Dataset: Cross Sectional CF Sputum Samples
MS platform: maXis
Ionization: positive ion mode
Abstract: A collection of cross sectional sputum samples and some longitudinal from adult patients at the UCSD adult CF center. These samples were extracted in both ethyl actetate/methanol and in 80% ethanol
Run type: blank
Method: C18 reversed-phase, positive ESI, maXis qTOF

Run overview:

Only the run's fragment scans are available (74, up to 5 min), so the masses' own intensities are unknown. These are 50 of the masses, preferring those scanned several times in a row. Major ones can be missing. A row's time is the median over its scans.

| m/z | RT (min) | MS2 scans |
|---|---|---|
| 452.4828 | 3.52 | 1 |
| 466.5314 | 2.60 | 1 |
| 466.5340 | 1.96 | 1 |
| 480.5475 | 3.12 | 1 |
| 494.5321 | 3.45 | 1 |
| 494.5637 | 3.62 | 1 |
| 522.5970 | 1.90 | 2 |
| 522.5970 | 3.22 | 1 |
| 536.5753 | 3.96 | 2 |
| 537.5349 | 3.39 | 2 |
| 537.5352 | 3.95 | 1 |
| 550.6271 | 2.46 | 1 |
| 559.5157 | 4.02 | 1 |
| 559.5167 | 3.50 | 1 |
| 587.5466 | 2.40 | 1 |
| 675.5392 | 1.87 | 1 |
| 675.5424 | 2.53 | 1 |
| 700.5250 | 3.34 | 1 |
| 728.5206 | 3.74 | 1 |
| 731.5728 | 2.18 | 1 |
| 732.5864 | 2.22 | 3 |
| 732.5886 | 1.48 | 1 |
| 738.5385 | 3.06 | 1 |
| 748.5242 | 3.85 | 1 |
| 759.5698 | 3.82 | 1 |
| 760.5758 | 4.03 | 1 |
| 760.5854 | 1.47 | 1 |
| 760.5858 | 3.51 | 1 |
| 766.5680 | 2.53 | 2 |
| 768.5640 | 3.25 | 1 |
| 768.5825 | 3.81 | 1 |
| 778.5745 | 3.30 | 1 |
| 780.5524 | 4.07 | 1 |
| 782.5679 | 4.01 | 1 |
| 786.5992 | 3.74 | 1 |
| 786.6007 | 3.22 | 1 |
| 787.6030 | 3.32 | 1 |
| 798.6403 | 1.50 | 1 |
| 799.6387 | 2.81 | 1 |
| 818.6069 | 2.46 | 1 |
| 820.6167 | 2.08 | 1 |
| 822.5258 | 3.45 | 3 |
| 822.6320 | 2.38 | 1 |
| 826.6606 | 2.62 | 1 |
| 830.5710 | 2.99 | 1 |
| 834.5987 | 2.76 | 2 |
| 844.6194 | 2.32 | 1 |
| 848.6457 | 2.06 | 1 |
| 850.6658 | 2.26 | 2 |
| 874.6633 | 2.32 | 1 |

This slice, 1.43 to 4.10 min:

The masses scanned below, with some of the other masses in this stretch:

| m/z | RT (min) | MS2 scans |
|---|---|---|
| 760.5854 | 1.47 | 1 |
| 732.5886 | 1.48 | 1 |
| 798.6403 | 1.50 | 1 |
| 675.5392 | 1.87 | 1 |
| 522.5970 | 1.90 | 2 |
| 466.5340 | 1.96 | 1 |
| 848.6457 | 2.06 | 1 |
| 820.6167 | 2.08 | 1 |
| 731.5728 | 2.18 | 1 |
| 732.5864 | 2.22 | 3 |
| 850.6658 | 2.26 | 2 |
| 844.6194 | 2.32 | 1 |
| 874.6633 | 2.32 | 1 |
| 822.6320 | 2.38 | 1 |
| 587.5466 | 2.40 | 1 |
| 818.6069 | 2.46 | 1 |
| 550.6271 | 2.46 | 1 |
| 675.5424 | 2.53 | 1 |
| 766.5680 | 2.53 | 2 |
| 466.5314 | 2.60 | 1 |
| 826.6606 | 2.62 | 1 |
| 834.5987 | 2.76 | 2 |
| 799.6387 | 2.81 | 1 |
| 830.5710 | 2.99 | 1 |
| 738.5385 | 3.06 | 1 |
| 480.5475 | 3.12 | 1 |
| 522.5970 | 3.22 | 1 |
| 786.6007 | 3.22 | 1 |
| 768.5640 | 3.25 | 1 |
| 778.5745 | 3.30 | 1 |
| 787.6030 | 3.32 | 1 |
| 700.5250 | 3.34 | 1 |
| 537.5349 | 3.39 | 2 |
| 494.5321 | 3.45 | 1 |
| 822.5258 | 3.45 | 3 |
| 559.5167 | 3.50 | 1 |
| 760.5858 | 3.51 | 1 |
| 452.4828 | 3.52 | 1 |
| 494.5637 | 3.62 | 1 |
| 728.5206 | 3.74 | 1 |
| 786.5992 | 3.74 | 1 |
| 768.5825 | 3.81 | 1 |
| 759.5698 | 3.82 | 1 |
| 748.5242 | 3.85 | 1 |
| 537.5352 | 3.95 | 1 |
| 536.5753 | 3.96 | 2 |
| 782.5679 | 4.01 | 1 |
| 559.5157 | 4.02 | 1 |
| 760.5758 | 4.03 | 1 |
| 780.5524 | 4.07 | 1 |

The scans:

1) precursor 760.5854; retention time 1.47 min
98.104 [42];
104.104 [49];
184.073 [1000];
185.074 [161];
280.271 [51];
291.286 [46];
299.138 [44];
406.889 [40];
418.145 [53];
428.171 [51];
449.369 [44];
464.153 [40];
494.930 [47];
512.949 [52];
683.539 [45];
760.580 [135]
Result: phosphatidylcholine; PC 34:1; C42H82NO8P; [M+H]+.
Peaks:
683.539 C40H76O6P+
760.580 C42H83NO8P+ precursor

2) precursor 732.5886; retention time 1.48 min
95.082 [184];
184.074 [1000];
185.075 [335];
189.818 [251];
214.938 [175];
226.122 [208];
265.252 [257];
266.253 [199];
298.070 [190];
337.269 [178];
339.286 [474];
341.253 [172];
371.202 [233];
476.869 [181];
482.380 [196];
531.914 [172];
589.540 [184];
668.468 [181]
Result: Best ion formula, uncertain: C41H83NO7P+.

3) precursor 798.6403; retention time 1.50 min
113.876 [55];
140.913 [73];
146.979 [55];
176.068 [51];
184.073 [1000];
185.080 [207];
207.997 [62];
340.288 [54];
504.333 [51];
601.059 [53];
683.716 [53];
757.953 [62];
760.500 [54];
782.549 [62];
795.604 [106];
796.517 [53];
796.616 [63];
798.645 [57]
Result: C46H89NO7P+; most likely C46H88NO7P as [M+H]+. No structure assigned. Likely class: Glycerophospholipids.

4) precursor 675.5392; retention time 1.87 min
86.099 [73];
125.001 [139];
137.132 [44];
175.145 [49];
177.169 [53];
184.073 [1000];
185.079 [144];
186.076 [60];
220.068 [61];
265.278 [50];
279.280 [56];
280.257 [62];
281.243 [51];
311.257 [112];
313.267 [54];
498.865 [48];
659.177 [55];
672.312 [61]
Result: Fragments are those of a sphingomyelin. Mass fits SM 32:1;O2, C37H75N2O6P, as [M+H]+.
Peaks:
125.001 C2H6O4P+
137.132 C10H17+
279.280 C18H35N2+
311.257 C19H35O3+

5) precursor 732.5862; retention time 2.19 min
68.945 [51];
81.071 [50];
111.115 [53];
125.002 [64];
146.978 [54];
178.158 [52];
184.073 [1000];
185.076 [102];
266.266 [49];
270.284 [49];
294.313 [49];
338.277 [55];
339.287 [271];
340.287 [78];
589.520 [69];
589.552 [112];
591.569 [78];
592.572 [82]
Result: Best ion formula, uncertain: C41H83NO7P+.
Peaks:
339.287 C21H39O3+
340.287 C20H38NO3+
589.520 C38H69O4+
589.552 C39H73O3+
591.569 C39H75O3+

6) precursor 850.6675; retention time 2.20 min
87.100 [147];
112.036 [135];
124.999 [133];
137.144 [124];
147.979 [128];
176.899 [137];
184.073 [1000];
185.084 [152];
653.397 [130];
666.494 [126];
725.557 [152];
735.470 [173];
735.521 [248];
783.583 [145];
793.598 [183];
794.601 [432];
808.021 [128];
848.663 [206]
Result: C50H93NO7P+; most likely C50H92NO7P as [M+H]+. No structure assigned.

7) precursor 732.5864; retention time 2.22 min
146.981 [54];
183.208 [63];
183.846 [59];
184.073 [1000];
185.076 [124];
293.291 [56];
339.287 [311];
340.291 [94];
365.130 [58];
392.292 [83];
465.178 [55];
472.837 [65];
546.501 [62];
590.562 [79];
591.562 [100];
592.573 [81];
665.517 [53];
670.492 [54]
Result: Best ion formula, uncertain: C41H83NO7P+.
Peaks:
546.501 C32H69NO3P+
590.562 C35H77NO3P+

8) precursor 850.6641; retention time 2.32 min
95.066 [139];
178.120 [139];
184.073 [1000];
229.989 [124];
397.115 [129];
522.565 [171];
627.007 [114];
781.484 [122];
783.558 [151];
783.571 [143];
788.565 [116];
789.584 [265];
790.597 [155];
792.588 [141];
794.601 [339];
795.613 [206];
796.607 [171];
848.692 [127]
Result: [M+H]+ of PC O-42:5, C50H92NO7P (rule-based lipid annotation).
Peaks:
792.588 C46H83NO7P+
794.601 C46H85NO7P+
795.613 C46H86NO7P+•
796.607 C50H85O5P+•

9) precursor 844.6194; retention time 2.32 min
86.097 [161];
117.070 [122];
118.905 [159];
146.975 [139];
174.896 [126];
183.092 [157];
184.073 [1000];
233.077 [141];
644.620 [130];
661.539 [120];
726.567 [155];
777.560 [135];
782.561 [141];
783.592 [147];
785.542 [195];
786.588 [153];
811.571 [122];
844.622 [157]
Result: Not annotated.

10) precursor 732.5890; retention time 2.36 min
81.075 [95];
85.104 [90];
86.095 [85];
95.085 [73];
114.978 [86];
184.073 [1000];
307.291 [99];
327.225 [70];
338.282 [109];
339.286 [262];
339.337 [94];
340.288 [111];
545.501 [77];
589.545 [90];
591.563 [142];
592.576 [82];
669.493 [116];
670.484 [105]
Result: Best ion formula, uncertain: C41H83NO7P+. Likely class: Glycerophospholipids.
Peaks:
86.095 C5H12N+
95.085 C7H11+

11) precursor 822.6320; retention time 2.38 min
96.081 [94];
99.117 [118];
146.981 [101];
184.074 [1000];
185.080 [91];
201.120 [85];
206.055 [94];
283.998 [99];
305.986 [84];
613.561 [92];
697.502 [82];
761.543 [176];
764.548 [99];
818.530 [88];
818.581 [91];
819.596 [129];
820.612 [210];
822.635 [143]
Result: Not annotated.

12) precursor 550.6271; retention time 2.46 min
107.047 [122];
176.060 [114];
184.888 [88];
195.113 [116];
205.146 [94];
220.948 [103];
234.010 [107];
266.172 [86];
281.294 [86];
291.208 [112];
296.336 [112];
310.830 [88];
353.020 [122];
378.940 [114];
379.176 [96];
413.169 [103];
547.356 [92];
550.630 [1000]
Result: Best ion formula, uncertain: C38H80N+.

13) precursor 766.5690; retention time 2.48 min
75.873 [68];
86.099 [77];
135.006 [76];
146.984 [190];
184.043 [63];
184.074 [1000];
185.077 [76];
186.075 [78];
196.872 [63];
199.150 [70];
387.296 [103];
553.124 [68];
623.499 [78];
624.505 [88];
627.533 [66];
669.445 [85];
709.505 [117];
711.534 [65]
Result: Best ion formula, uncertain: C44H81NO7P+.
Peaks:
186.075 C8H12NO4+
627.533 C41H71O4+
709.505 C40H72NO7P+•
711.534 C41H76O7P+

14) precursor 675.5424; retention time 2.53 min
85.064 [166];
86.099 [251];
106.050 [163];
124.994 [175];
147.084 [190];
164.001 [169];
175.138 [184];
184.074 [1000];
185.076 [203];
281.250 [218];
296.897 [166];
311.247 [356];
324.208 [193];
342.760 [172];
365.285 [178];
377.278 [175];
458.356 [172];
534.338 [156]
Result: Lipid: SM 32:1;O2 (C37H75N2O6P, [M+H]+).
Peaks:
85.064 C5H9O+
106.050 C3H8NO3+
365.285 C26H37O+

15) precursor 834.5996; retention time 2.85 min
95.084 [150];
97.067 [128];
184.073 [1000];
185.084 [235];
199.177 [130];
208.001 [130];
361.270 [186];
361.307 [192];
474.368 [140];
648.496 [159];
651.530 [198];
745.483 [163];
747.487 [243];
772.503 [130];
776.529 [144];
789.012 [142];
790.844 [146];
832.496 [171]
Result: Best ion formula, uncertain: C48H85NO8P+.

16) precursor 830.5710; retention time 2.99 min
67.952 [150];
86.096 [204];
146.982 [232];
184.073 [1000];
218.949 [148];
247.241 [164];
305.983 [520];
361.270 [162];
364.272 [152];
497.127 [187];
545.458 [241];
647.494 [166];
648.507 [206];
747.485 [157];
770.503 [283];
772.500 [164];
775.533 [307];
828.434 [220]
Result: Best ion formula, uncertain: C48H81NO8P+.

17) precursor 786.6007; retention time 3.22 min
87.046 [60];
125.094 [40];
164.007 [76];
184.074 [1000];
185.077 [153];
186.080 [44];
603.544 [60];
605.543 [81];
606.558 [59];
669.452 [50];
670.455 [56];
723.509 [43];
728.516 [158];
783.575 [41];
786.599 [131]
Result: Level 3: PC 36:2 | C44H84NO8P | [M+H]+.
Peaks:
603.544 C36H76O4P+
786.599 C44H85NO8P+ precursor

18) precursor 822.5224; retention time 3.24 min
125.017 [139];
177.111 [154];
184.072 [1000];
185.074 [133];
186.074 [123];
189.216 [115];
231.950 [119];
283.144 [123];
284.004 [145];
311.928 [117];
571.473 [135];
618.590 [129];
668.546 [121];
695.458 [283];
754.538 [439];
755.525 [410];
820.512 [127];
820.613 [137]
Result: Best ion formula, uncertain: C45H77NO10P+. This spectrum alone may not be enough to confirm it.
Peaks:
231.950 C2H3NO10P+
283.144 C15H24O3P+
571.473 C37H63O4+
668.546 C39H74NO7+
755.525 C42H76O9P+

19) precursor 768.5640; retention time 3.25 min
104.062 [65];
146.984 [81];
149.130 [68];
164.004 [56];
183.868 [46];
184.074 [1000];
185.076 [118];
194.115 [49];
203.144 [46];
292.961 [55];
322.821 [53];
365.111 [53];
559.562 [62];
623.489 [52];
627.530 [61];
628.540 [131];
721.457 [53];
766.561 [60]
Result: A weak lead: SM 37:6;O3, C42H75N2O7P, [M+NH4]+.
Peaks:
203.144 C14H19O+

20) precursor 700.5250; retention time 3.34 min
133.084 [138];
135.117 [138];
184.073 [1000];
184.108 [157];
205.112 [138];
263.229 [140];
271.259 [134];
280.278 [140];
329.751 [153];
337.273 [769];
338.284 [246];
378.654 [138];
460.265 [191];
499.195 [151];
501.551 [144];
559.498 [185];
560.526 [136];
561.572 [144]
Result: Best ion formula, uncertain: C39H75NO7P+. Likely class: Glycerophospholipids.
Peaks:
135.117 C10H15+
337.273 C21H37O3+

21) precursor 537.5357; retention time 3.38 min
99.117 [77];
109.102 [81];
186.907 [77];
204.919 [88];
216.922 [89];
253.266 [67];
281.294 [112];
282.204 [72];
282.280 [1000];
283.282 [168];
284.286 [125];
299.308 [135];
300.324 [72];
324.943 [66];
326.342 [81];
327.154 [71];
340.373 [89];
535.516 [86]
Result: C34H69N2O2+; most likely C34H68N2O2 as [M+H]+. No structure assigned. Likely class: Fatty Acyls.
Peaks:
99.117 C7H15+
109.102 C8H13+
253.266 C16H33N2+
281.294 C18H37N2+
282.280 C18H36NO+
326.342 C21H44NO+
Candidates for C34H68N2O2 [M+H]+, with the chance of each:
N-[2-(hexadecanoylamino)ethyl]hexadecanamide, CCCCCCCCCCCCCCCC(=O)NCCNC(=O)CCCCCCCCCCCCCCC 38%
2-hexyl-N-[2-(2-hexyldecanoylamino)ethyl]decanamide, CCCCCCCCC(CCCCCC)C(=O)NCCNC(=O)C(CCCCCC)CCCCCCCC 4%
something else 58%

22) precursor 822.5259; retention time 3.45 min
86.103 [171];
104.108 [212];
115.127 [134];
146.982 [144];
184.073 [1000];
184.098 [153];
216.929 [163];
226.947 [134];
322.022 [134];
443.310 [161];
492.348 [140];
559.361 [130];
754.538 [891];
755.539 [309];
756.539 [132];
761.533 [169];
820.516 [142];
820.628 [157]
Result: A weak lead: PS 39:6, C45H76NO10P, [M+H]+.

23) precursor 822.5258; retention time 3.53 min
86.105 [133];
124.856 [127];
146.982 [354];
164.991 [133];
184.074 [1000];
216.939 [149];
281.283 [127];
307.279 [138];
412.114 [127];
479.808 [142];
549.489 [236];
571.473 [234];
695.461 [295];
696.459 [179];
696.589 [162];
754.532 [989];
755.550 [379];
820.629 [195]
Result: A weak lead: PS 39:6, C45H76NO10P, [M+H]+.

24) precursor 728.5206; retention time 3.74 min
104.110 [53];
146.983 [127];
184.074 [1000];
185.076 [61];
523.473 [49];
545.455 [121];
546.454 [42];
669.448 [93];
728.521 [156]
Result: Probably PC 32:3, C40H74NO8P, as [M+H]+.
Peaks:
523.473 C33H63O4+
545.455 C35H61O4+
546.454 C34H60NO4+
669.448 C37H66O8P+
728.521 C40H75NO8P+ precursor

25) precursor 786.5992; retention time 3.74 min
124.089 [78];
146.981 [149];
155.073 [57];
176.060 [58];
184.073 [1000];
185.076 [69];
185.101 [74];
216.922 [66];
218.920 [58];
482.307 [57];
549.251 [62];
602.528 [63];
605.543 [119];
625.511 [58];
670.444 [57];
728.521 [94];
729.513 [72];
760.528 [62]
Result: Composition C44H85NO8P+; not identified further. Likely class: Glycerophospholipids.
Peaks:
728.521 C40H75NO8P+

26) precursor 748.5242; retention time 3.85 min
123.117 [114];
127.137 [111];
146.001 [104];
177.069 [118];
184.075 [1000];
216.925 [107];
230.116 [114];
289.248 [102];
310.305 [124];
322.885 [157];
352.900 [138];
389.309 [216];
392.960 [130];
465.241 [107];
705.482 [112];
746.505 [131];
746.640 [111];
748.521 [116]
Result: Best ion formula, uncertain: C43H75NO7P+.
Peaks:
123.117 C9H15+
146.001 C4H5NO3P+
177.069 C14H9+
389.309 C28H39N+•
465.241 C25H38O6P+
705.482 C41H70O7P+
748.521 C43H75NO7P+ precursor

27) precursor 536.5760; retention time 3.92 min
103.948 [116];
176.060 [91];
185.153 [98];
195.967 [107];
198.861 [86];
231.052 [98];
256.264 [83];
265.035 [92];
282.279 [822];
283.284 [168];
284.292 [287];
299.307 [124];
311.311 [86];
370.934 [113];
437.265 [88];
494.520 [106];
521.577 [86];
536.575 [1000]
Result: Best ion formula, uncertain: C36H74NO+.

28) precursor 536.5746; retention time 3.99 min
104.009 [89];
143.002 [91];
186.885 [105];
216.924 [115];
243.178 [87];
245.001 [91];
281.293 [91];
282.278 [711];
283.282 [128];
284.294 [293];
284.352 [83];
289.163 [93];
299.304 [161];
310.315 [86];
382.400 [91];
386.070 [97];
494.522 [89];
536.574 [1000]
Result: Best ion formula, uncertain: C36H74NO+.

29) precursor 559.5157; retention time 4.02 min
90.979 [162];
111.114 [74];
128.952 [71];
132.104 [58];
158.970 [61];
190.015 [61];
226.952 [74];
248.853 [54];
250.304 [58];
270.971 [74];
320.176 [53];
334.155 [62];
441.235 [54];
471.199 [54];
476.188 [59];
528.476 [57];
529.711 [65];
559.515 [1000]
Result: Best ion formula, uncertain: C34H68N2NaO2+. Another ion of the same compound would help confirm this.

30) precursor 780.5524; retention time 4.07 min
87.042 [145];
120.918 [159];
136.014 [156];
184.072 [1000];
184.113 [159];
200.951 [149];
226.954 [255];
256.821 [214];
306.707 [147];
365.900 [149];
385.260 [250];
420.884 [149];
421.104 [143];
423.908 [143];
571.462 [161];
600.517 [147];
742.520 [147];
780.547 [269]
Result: Fragments are those of a phosphatidylcholine. Mass fits PC 36:5, C44H78NO8P, as [M+H]+. Only the total of carbons and double bonds is known.
Peaks:
136.014 C7H4O3+•
184.113 C13H14N+
780.547 C44H79NO8P+ precursor

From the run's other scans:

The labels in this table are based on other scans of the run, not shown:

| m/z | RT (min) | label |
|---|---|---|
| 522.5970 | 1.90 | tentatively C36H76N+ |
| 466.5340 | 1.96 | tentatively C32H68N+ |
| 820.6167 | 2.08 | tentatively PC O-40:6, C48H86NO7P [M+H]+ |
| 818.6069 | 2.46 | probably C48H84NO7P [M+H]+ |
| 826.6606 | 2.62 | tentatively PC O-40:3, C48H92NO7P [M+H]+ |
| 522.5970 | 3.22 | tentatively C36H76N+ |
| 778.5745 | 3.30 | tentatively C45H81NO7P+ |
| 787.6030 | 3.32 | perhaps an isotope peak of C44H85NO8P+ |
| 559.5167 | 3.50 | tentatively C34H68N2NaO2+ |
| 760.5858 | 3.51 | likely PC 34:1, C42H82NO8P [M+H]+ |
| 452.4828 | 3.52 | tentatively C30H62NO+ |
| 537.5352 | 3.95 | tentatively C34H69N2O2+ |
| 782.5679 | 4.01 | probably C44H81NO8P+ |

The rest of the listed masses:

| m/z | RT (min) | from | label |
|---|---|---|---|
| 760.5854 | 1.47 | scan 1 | PC 34:1, C42H82NO8P [M+H]+ |
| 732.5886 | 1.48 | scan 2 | tentatively C41H83NO7P+ |
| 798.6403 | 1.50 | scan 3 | probably C46H88NO7P [M+H]+ |
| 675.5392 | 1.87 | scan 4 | SM 32:1;O2, C37H75N2O6P [M+H]+ |
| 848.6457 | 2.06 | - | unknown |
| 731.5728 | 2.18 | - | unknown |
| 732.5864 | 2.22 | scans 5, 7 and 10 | tentatively C41H83NO7P+ |
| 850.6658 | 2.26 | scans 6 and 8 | PC O-42:5, C50H92NO7P [M+H]+ |
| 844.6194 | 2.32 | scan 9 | unknown |
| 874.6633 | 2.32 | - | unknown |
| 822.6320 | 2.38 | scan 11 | unknown |
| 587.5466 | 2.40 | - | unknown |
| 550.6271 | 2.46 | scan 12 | tentatively C38H80N+ |
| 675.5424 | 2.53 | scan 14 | SM 32:1;O2, C37H75N2O6P [M+H]+ |
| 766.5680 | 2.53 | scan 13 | tentatively C44H81NO7P+ |
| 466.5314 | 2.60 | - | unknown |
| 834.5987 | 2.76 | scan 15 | tentatively C48H85NO8P+ |
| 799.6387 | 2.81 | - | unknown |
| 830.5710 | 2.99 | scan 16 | tentatively C48H81NO8P+ |
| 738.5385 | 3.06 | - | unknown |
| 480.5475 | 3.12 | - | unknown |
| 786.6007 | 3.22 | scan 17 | PC 36:2, C44H84NO8P [M+H]+ |
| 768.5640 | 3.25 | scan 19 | tentatively SM 37:6;O3, C42H75N2O7P [M+NH4]+ |
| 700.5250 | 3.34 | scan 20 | tentatively C39H75NO7P+ |
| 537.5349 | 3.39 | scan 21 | probably C34H68N2O2 [M+H]+ |
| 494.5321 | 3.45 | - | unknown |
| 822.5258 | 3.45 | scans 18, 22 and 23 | tentatively PS 39:6, C45H76NO10P [M+H]+ |
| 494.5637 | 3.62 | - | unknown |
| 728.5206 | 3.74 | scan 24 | likely PC 32:3, C40H74NO8P [M+H]+ |
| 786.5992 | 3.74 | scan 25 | C44H85NO8P+ |
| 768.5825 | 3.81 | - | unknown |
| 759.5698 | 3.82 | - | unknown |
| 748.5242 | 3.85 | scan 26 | tentatively C43H75NO7P+ |
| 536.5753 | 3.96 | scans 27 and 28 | tentatively C36H74NO+ |
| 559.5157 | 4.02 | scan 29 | tentatively C34H68N2NaO2+ |
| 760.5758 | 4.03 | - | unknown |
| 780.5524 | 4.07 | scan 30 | PC 36:5, C44H78NO8P [M+H]+ |